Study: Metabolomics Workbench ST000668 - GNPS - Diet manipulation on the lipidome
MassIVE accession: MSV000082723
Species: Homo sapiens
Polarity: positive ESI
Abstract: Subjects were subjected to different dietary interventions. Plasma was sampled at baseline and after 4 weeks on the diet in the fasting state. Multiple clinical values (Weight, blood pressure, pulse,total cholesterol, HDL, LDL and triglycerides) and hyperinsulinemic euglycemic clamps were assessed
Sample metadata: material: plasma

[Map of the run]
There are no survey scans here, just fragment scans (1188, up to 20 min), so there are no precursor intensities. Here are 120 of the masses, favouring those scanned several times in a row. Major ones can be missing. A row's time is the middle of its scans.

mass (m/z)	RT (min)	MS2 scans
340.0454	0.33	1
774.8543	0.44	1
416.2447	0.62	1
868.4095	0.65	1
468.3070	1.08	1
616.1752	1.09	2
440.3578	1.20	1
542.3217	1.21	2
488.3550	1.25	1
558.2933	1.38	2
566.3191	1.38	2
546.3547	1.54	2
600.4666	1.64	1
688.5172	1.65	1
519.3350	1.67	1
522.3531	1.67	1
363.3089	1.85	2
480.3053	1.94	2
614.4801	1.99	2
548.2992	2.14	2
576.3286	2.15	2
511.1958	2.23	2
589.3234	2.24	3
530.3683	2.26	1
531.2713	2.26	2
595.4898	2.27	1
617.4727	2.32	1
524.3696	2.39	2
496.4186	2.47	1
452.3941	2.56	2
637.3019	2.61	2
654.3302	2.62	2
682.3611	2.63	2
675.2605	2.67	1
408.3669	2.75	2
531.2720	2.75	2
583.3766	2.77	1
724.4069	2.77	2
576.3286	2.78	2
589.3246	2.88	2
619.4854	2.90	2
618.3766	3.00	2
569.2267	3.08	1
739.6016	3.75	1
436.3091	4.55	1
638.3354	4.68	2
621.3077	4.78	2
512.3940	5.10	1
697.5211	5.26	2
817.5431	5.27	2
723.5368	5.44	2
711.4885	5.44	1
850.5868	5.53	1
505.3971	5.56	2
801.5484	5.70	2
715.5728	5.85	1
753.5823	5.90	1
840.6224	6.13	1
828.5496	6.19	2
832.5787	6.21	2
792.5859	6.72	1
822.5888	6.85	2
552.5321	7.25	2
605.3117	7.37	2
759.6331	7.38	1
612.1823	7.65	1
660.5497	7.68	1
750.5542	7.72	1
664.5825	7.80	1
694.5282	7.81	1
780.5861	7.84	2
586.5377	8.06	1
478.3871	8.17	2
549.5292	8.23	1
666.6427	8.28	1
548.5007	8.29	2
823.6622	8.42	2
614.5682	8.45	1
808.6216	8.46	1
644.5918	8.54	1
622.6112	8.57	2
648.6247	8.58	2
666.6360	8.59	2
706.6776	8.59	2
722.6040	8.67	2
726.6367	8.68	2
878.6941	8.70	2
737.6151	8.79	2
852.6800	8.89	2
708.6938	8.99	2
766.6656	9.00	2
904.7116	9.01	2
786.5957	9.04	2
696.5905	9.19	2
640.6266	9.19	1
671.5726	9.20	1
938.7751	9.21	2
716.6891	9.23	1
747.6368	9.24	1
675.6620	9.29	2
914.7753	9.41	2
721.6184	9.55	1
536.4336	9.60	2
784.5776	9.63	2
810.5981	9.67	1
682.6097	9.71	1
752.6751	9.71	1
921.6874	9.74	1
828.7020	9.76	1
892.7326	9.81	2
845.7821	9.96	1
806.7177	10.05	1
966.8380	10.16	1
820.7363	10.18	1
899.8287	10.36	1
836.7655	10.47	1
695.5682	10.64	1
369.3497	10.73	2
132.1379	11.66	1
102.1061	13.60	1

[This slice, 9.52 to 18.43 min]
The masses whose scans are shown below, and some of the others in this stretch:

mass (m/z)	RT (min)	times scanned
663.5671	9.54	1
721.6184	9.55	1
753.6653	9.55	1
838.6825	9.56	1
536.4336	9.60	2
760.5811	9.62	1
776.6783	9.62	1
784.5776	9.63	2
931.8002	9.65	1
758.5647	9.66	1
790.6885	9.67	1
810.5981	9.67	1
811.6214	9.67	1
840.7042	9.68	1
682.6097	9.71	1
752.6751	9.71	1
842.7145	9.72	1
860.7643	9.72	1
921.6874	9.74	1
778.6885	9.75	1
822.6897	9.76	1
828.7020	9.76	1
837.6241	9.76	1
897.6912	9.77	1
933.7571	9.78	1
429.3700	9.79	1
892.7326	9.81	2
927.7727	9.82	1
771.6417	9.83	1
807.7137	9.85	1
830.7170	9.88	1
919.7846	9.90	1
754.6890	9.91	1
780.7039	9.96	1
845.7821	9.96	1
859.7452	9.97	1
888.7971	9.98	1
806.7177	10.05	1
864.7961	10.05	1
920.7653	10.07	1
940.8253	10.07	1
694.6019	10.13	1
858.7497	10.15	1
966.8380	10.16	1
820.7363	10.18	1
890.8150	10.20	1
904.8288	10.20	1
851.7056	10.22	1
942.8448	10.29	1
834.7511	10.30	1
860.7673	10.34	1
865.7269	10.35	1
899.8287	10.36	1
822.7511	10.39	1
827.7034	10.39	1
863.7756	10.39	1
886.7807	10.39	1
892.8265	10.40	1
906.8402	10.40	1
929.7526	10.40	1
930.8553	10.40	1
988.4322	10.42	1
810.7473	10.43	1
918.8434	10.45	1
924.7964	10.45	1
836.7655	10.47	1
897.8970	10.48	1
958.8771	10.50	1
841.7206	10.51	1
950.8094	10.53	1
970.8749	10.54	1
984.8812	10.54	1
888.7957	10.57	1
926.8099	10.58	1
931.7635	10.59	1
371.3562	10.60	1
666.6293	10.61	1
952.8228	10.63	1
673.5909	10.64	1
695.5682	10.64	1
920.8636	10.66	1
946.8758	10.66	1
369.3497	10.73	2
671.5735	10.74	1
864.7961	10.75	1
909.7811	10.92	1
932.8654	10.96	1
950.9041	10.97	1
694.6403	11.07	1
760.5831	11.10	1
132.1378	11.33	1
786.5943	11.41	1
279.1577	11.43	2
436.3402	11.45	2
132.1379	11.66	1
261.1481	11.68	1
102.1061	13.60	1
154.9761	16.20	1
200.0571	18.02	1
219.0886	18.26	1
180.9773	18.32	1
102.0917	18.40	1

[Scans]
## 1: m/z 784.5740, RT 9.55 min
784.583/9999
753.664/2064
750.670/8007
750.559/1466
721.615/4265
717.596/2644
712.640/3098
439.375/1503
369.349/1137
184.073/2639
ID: Ion formula probably C44H81NO8P+. What was isolated is the M+2 isotope of that ion.

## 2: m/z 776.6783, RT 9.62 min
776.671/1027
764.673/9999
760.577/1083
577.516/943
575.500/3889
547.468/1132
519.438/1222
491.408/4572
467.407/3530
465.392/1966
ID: Composition C48H90NO6+; not identified further.
Peaks: m/z 465.392 C29H53O4+; m/z 467.407 C29H55O4+; m/z 491.408 C31H55O4+; m/z 519.438 C33H59O4+; m/z 547.468 C35H63O4+; m/z 575.500 C37H67O4+; m/z 577.516 C37H69O4+; m/z 776.671 precursor

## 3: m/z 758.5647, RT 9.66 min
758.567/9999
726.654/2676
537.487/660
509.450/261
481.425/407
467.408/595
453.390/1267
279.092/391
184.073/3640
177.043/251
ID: Fragments are those of a phosphatidylcholine. Mass fits PC 34:2, C42H80NO8P, as [M+H]+.
Peaks: m/z 184.073 C5H15NO4P+; m/z 453.390 C28H53O4+; m/z 467.408 C29H55O4+; m/z 481.425 C30H57O4+; m/z 537.487 C34H65O4+; m/z 758.567 precursor

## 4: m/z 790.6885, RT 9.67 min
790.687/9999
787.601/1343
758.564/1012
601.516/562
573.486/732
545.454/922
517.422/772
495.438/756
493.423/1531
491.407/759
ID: [M+NH4]+ of TG 46:3, C49H88O6 (rule-based lipid annotation).
Peaks: m/z 491.407 C31H55O4+; m/z 493.423 C31H57O4+; m/z 495.438 C31H59O4+; m/z 517.422 C33H57O4+; m/z 545.454 C35H61O4+; m/z 573.486 C37H65O4+; m/z 601.516 C39H69O4+; m/z 790.687 precursor

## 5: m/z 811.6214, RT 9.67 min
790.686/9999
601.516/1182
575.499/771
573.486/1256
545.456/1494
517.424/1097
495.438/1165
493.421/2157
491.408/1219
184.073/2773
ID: Elutes with scan 4, and the two masses fit one molecule, C49H88O6, as [M+NH4]+ there and [M+K]+ here. The ion is then C49H88KO6+.
Peaks: m/z 491.408 C31H55O4+; m/z 493.421 C31H57O4+; m/z 495.438 C31H59O4+; m/z 517.424 C33H57O4+; m/z 545.456 C35H61O4+; m/z 573.486 C37H65O4+; m/z 575.499 C37H67O4+; m/z 601.516 C39H69O4+

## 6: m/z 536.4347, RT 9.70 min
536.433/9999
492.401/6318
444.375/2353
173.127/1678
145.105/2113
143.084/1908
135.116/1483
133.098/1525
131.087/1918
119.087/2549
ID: Unassigned.

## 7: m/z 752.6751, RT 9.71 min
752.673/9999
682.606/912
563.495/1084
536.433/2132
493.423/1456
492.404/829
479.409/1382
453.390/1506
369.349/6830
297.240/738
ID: triacylglycerol; TG 43:1; C46H86O6; [M+NH4]+.
Peaks: m/z 297.240 C18H33O3+; m/z 369.349 C27H45+; m/z 453.390 C28H53O4+; m/z 479.409 C30H55O4+; m/z 493.423 C31H57O4+; m/z 752.673 precursor

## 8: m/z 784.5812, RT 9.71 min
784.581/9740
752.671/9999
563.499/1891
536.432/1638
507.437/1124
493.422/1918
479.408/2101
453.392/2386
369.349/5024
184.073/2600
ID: Ion formula probably C44H83NO8P+.
Peaks: m/z 184.073 C5H15NO4P+; m/z 369.349 C27H45+; m/z 453.392 C28H53O4+; m/z 479.408 C30H55O4+; m/z 493.422 C31H57O4+; m/z 507.437 C32H59O4+; m/z 536.432 C32H58NO5+; m/z 563.499 C36H67O4+; m/z 784.581 precursor

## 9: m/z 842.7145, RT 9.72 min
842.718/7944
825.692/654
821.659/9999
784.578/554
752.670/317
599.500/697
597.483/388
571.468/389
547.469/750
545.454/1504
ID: Composition C53H96NO6+; not identified further. Much of the strong signal is not assigned to this ion.

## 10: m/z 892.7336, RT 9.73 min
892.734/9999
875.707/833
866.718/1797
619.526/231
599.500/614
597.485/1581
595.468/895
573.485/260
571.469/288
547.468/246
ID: Composition C57H98NO6+; not identified further.
Peaks: m/z 547.468 C35H63O4+; m/z 571.469 C37H63O4+; m/z 573.485 C37H65O4+; m/z 595.468 C39H63O4+; m/z 597.485 C39H65O4+; m/z 599.500 C39H67O4+; m/z 619.526 C39H71O5+; m/z 866.718 C55H96NO6+ (C2H2 lost); m/z 875.707 C57H95O6+ (NH3 lost); m/z 892.734 precursor

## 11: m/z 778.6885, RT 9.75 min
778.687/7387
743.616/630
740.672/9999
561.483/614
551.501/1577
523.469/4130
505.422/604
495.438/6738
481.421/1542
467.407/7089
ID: Composition C48H92NO6+; not identified further.
Peaks: m/z 467.407 C29H55O4+; m/z 481.421 C30H57O4+; m/z 495.438 C31H59O4+; m/z 505.422 C32H57O4+; m/z 523.469 C33H63O4+; m/z 551.501 C35H67O4+; m/z 561.483 C36H65O4+; m/z 740.672 C45H90NO6+ (C3H2 lost); m/z 778.687 precursor

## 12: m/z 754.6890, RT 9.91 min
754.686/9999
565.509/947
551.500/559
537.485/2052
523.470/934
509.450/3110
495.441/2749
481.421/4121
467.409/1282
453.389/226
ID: Composition C46H92NO6+; not identified further. Class: Glycerolipids.
Peaks: m/z 467.409 C29H55O4+; m/z 481.421 C30H57O4+; m/z 495.441 C31H59O4+; m/z 523.470 C33H63O4+; m/z 537.485 C34H65O4+; m/z 551.500 C35H67O4+; m/z 754.686 precursor

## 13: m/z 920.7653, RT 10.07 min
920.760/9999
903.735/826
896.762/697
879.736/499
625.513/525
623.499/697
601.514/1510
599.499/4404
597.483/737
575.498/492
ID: Level 3: TG 56:8 | C59H98O6 | [M+NH4]+.
Peaks: m/z 575.498 C37H67O4+; m/z 597.483 C39H65O4+; m/z 599.499 C39H67O4+; m/z 601.514 C39H69O4+; m/z 623.499 C41H67O4+; m/z 879.736 C57H99O6+ (C2H3N lost); m/z 920.760 precursor

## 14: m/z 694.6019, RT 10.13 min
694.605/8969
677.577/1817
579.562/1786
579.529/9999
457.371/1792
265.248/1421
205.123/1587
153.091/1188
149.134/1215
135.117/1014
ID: Precursor loses NH3 to 677.577. Fragments with one fitting formula: 135.117 C10H15+.

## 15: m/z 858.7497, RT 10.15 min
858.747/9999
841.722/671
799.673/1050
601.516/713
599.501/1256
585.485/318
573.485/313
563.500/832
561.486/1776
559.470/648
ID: Composition C54H100NO6+; not identified further.
Peaks: m/z 559.470 C36H63O4+; m/z 561.486 C36H65O4+; m/z 563.500 C36H67O4+; m/z 573.485 C37H65O4+; m/z 585.485 C38H65O4+; m/z 599.501 C39H67O4+; m/z 601.516 C39H69O4+; m/z 841.722 C54H97O6+ (NH3 lost); m/z 858.747 precursor

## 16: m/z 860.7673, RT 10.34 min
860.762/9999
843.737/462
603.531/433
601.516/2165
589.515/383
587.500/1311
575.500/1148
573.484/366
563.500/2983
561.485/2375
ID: Level 3: TG 51:3 | C54H98O6 | [M+NH4]+.
Peaks: m/z 561.485 C36H65O4+; m/z 563.500 C36H67O4+; m/z 573.484 C37H65O4+; m/z 575.500 C37H67O4+; m/z 587.500 C38H67O4+; m/z 589.515 C38H69O4+; m/z 601.516 C39H69O4+; m/z 603.531 C39H71O4+; m/z 843.737 C54H99O6+ (NH3 lost); m/z 860.762 precursor

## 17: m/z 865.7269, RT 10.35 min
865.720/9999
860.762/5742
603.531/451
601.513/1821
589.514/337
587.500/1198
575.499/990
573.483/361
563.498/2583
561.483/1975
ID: Appears at about the same time as scan 16, and the two masses fit one molecule, C54H98O6, as [M+NH4]+ there and [M+Na]+ here. So this ion is probably C54H98NaO6+.
Peaks: m/z 563.498 C34H68NaO4+; m/z 865.720 precursor

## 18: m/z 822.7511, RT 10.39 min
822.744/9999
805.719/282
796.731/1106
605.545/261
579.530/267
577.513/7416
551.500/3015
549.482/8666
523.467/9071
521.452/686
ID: triacylglycerol; TG 48:1; C51H96O6; [M+NH4]+.
Peaks: m/z 521.452 C33H61O4+; m/z 551.500 C35H67O4+; m/z 822.744 precursor

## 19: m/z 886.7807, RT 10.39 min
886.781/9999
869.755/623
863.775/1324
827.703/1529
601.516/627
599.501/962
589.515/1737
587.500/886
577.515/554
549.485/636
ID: Composition C56H104NO6+; not identified further.
Peaks: m/z 549.485 C35H65O4+; m/z 577.515 C37H69O4+; m/z 587.500 C38H67O4+; m/z 589.515 C38H69O4+; m/z 599.501 C39H67O4+; m/z 601.516 C39H69O4+; m/z 869.755 C56H101O6+ (NH3 lost); m/z 886.781 precursor

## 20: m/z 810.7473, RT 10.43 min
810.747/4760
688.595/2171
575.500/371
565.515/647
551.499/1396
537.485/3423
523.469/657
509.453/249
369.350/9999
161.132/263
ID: Level 3: TG 47:0 | C50H96O6 | [M+NH4]+.
Peaks: m/z 369.350 C27H45+; m/z 523.469 C33H63O4+; m/z 537.485 C34H65O4+; m/z 551.499 C35H67O4+; m/z 565.515 C36H69O4+; m/z 810.747 precursor

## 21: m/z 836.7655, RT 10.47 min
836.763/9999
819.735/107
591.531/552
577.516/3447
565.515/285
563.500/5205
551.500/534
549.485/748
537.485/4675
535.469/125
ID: triacylglycerol; TG 49:1; C52H98O6; [M+NH4]+.
Peaks: m/z 537.485 C34H65O4+; m/z 549.485 C35H65O4+; m/z 551.500 C35H67O4+; m/z 563.500 C36H67O4+; m/z 565.515 C36H69O4+; m/z 577.516 C37H69O4+; m/z 591.531 C38H71O4+; m/z 836.763 precursor

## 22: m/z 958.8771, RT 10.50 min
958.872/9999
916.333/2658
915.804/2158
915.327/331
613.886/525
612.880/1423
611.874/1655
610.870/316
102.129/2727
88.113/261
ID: Composition C61H116NO6+; not identified further. A better scan would help confirm this.

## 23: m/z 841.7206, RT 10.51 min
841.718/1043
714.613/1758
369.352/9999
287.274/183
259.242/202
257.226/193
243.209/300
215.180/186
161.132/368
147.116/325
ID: Elutes with scan 21, and the two masses fit one molecule, C52H98O6, as [M+NH4]+ there and [M+Na]+ here. So this ion is probably C52H98NaO6+.
Peaks: m/z 369.352 C27H45+; m/z 841.718 precursor

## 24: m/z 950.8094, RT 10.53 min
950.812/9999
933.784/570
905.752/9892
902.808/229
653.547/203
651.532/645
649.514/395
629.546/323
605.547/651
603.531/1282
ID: Ion C61H108NO6+, likely [M+NH4]+ of C61H104O6; structure open. A better scan would help confirm this.
Peaks: m/z 603.531 C39H71O4+; m/z 605.547 C39H73O4+; m/z 651.532 C43H71O4+; m/z 905.752 C59H101O6+ (C2H7N lost); m/z 933.784 C61H105O6+ (NH3 lost); m/z 950.812 precursor

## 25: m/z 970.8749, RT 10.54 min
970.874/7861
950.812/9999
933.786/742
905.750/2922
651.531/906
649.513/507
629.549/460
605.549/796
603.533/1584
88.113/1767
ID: Ion formula probably C62H116NO6+. Much of the strong signal is not assigned to this ion.

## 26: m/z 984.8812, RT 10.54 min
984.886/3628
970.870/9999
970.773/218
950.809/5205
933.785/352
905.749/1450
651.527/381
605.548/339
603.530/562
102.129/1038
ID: Ion formula probably C63H116NO6+. What was isolated is the M+2 isotope of that ion.

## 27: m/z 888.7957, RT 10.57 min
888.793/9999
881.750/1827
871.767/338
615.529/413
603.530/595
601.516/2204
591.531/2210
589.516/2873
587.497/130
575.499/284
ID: Lipid: TG 53:3 (C56H102O6, [M+NH4]+).
Peaks: m/z 575.499 C37H67O4+; m/z 589.516 C38H69O4+; m/z 591.531 C38H71O4+; m/z 601.516 C39H69O4+; m/z 603.530 C39H71O4+; m/z 615.529 C40H71O4+; m/z 888.793 precursor

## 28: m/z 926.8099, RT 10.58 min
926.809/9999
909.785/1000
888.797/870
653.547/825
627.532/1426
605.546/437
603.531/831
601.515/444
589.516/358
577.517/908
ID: Composition C59H108NO6+; not identified further. Class: Glycerolipids.
Peaks: m/z 577.517 C37H69O4+; m/z 589.516 C38H69O4+; m/z 601.515 C39H69O4+; m/z 603.531 C39H71O4+; m/z 605.546 C39H73O4+; m/z 627.532 C41H71O4+; m/z 653.547 C43H73O4+; m/z 888.797 C56H106NO6+ (C3H2 lost); m/z 909.785 C59H105O6+ (NH3 lost); m/z 926.809 precursor

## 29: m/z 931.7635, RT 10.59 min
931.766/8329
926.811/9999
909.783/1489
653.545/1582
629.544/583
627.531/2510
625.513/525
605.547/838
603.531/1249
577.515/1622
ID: Composition C59H104NaO6+; not identified further. Another ion of the same compound would help confirm this.

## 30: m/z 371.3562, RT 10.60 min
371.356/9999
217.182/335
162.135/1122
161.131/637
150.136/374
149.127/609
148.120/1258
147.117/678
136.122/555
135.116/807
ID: Fragments with one fitting formula: 147.117 C11H15+.

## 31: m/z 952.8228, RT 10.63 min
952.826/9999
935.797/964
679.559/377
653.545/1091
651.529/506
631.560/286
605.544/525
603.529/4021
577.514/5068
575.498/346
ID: Ion C61H110NO6+, likely [M+NH4]+ of C61H106O6; structure open. Class: Glycerolipids.
Peaks: m/z 575.498 C37H67O4+; m/z 577.514 C37H69O4+; m/z 603.529 C39H71O4+; m/z 631.560 C41H75O4+; m/z 651.529 C43H71O4+; m/z 653.545 C43H73O4+; m/z 952.826 precursor

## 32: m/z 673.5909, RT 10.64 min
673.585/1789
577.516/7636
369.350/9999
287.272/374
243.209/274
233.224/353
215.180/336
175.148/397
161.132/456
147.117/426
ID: Probably CE 20:4, C47H76O2, as [M+H]+.
Peaks: m/z 147.117 C11H15+; m/z 161.132 C12H17+; m/z 369.350 C27H45+; m/z 673.585 precursor

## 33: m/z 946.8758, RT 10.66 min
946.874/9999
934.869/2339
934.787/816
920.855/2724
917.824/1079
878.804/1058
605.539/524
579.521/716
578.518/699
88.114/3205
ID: Ion formula probably C60H116NO6+. A better scan would help confirm this.

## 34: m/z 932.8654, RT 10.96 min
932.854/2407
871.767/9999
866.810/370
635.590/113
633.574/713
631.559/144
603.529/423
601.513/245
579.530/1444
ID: Ion formula probably C59H114NO6+. Much of the strong signal is not assigned to this ion.

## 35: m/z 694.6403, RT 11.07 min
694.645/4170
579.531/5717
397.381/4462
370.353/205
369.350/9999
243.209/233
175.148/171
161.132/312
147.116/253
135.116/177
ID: [M+NH4]+ of C47H80O2: SE 29:1/18:2, CCCCCC=CCC=CCCCCCCCC(=O)OC1CCC2(C)C(=CCC3C2CCC2(C)C(C(C)CCC(CC)C(C)C)CCC32)C1, or an isomer much like it.
Chance of each structure for C47H80O2 [M+NH4]+: SE 29:1/18:2, CCCCCC=CCC=CCCCCCCCC(=O)OC1CCC2(C)C(=CCC3C2CCC2(C)C(C(C)CCC(CC)C(C)C)CCC32)C1 0.46; CCCCCC1CC1CC1CC1CCCCCCCC(=O)OC1CCC2(C)C(=CCC3C2CCC2(C)C(C(C)CCCC(C)C)CCC32)C1 0.09; something else 0.45
Peaks: m/z 369.350 C27H45+; m/z 397.381 C29H49+; m/z 694.645 precursor

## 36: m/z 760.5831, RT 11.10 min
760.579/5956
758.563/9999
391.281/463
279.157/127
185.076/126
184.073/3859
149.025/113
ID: Composition C42H83NO8P+; not identified further.

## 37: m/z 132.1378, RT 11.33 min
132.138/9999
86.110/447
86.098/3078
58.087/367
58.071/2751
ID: Composition C7H18NO+; not identified further. A better scan would help confirm this.

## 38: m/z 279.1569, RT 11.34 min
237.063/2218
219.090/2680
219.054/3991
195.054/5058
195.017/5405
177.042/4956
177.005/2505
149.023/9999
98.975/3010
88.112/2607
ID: Ion C16H23O4+, likely [M+H]+ of C16H22O4; structure open. Much of the strong signal is not assigned to this ion.

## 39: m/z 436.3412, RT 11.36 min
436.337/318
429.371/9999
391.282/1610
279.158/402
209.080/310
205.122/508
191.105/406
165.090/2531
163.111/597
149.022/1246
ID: Ion formula probably C26H46NO4+. Much of the strong signal is not assigned to this ion.

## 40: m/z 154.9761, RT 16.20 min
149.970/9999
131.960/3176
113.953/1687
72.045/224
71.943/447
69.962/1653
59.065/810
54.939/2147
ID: Likely inorganic or metal-containing ion.

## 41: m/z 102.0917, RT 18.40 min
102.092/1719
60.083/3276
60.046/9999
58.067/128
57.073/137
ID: Ion formula probably C5H12NO+. Much of the strong signal is not assigned to this ion.

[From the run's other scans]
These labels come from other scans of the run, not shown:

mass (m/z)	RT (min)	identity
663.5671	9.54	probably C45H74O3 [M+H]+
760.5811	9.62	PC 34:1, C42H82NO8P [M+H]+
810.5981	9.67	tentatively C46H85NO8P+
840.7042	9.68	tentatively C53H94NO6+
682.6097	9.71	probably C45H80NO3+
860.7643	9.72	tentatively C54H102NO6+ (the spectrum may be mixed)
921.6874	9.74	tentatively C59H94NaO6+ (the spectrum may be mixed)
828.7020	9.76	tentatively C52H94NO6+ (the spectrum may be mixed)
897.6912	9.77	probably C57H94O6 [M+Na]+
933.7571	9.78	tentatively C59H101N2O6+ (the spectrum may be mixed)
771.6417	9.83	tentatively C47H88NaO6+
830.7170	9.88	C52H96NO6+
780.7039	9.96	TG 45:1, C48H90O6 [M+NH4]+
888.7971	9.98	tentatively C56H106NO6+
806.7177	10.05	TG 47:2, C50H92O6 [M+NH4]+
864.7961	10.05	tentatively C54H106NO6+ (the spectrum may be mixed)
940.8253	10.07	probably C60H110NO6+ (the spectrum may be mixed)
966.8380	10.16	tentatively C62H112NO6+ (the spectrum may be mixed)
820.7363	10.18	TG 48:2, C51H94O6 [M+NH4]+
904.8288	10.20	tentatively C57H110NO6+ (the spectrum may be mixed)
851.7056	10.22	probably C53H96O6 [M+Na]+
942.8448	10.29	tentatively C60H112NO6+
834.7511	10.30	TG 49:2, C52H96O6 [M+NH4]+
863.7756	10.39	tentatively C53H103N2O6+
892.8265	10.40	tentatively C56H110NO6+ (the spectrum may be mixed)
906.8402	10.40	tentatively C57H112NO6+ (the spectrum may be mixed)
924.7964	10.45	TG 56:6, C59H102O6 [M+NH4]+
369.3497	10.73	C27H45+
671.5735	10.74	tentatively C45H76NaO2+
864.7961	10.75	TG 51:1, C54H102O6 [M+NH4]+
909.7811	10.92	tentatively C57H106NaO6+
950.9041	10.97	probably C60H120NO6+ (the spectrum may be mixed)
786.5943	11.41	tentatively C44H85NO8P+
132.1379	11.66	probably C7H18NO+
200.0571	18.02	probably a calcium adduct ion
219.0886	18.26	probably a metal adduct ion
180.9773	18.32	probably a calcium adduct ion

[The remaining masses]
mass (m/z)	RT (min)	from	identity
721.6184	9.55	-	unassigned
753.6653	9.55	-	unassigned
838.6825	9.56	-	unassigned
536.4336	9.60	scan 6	unassigned
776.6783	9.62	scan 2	C48H90NO6+
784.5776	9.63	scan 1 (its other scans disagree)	perhaps an isotope peak of C44H81NO8P+
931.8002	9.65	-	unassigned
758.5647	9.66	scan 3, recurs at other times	PC 34:2, C42H80NO8P [M+H]+ (perhaps background, or a peak's tail)
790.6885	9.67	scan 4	TG 46:3, C49H88O6 [M+NH4]+
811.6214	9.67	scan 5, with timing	probably [M+K]+ of the molecule that gives 790.6885 (TG 46:3)
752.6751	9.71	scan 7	TG 43:1, C46H86O6 [M+NH4]+
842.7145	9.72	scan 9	probably C53H96NO6+ (the spectrum may be mixed)
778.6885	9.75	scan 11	C48H92NO6+
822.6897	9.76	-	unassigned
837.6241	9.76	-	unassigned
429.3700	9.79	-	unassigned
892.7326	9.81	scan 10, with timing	probably [M+NH4]+ of the molecule that gives 897.6912 (C57H94O6)
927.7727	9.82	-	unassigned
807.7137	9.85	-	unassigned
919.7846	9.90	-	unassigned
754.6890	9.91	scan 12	C46H92NO6+
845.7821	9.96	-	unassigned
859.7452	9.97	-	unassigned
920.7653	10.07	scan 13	TG 56:8, C59H98O6 [M+NH4]+
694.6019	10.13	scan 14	unassigned
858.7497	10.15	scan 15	C54H100NO6+
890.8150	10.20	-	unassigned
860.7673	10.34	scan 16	TG 51:3, C54H98O6 [M+NH4]+
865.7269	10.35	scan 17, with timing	probably [M+Na]+ of the molecule that gives 860.7673 (TG 51:3)
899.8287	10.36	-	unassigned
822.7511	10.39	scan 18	TG 48:1, C51H96O6 [M+NH4]+
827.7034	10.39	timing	probably [M+Na]+ of the molecule that gives 822.7511 (TG 48:1)
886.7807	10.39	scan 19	C56H104NO6+
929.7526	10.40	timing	probably [M+Na]+ of the molecule that gives 924.7964 (TG 56:6)
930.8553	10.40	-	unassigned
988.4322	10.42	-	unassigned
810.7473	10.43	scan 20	TG 47:0, C50H96O6 [M+NH4]+
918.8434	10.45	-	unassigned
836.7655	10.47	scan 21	TG 49:1, C52H98O6 [M+NH4]+
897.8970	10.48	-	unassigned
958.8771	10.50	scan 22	probably C61H116NO6+
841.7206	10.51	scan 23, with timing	probably [M+Na]+ of the molecule that gives 836.7655 (TG 49:1)
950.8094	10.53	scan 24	probably C61H104O6 [M+NH4]+
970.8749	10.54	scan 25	tentatively C62H116NO6+ (the spectrum may be mixed)
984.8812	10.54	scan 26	perhaps an isotope peak of C63H116NO6+
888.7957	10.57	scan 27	TG 53:3, C56H102O6 [M+NH4]+
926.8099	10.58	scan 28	C59H108NO6+
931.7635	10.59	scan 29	probably C59H104NaO6+
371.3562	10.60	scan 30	unassigned
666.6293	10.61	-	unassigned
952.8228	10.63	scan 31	probably C61H106O6 [M+NH4]+
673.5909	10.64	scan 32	likely CE 20:4, C47H76O2 [M+H]+
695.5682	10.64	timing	probably [M+Na]+ of the molecule that gives 673.5909 (likely CE 20:4)
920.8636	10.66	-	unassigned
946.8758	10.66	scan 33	tentatively C60H116NO6+
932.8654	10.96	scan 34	tentatively C59H114NO6+ (the spectrum may be mixed)
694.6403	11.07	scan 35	SE 29:1/18:2 or an isomer, C47H80O2 [M+NH4]+
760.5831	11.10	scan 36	probably C42H83NO8P+
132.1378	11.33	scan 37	probably C7H18NO+
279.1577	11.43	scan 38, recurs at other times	probably C16H22O4 [M+H]+ (the spectrum may be mixed) (perhaps background, or a peak's tail)
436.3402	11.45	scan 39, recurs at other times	tentatively C26H46NO4+ (the spectrum may be mixed) (perhaps background, or a peak's tail)
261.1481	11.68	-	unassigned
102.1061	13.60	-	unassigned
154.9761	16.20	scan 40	probably an inorganic or metal-containing ion
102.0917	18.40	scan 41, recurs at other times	tentatively C5H12NO+ (the spectrum may be mixed) (perhaps background, or a peak's tail)

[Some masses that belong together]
- At 9.67 min, 2 masses probably come from one molecule, TG 46:3 (C49H88O6): 790.6885 [M+NH4]+ and 811.6214 [M+K]+.
- At 9.77 min, 2 masses probably come from one molecule, C57H94O6: 897.6912 [M+Na]+ and 892.7326 [M+NH4]+.
- At 10.34 min, 2 masses probably come from one molecule, TG 51:3 (C54H98O6): 860.7673 [M+NH4]+ and 865.7269 [M+Na]+.
- At 10.39 min, 2 masses probably come from one molecule, TG 48:1 (C51H96O6): 822.7511 [M+NH4]+ and 827.7034 [M+Na]+.
- At 10.45 min, 2 masses probably come from one molecule, TG 56:6 (C59H102O6): 924.7964 [M+NH4]+ and 929.7526 [M+Na]+.
- At 10.47 min, 2 masses probably come from one molecule, TG 49:1 (C52H98O6): 836.7655 [M+NH4]+ and 841.7206 [M+Na]+.
- At 10.64 min, 2 masses probably come from one molecule, likely CE 20:4 (C47H76O2): 673.5909 [M+H]+ and 695.5682 [M+Na]+.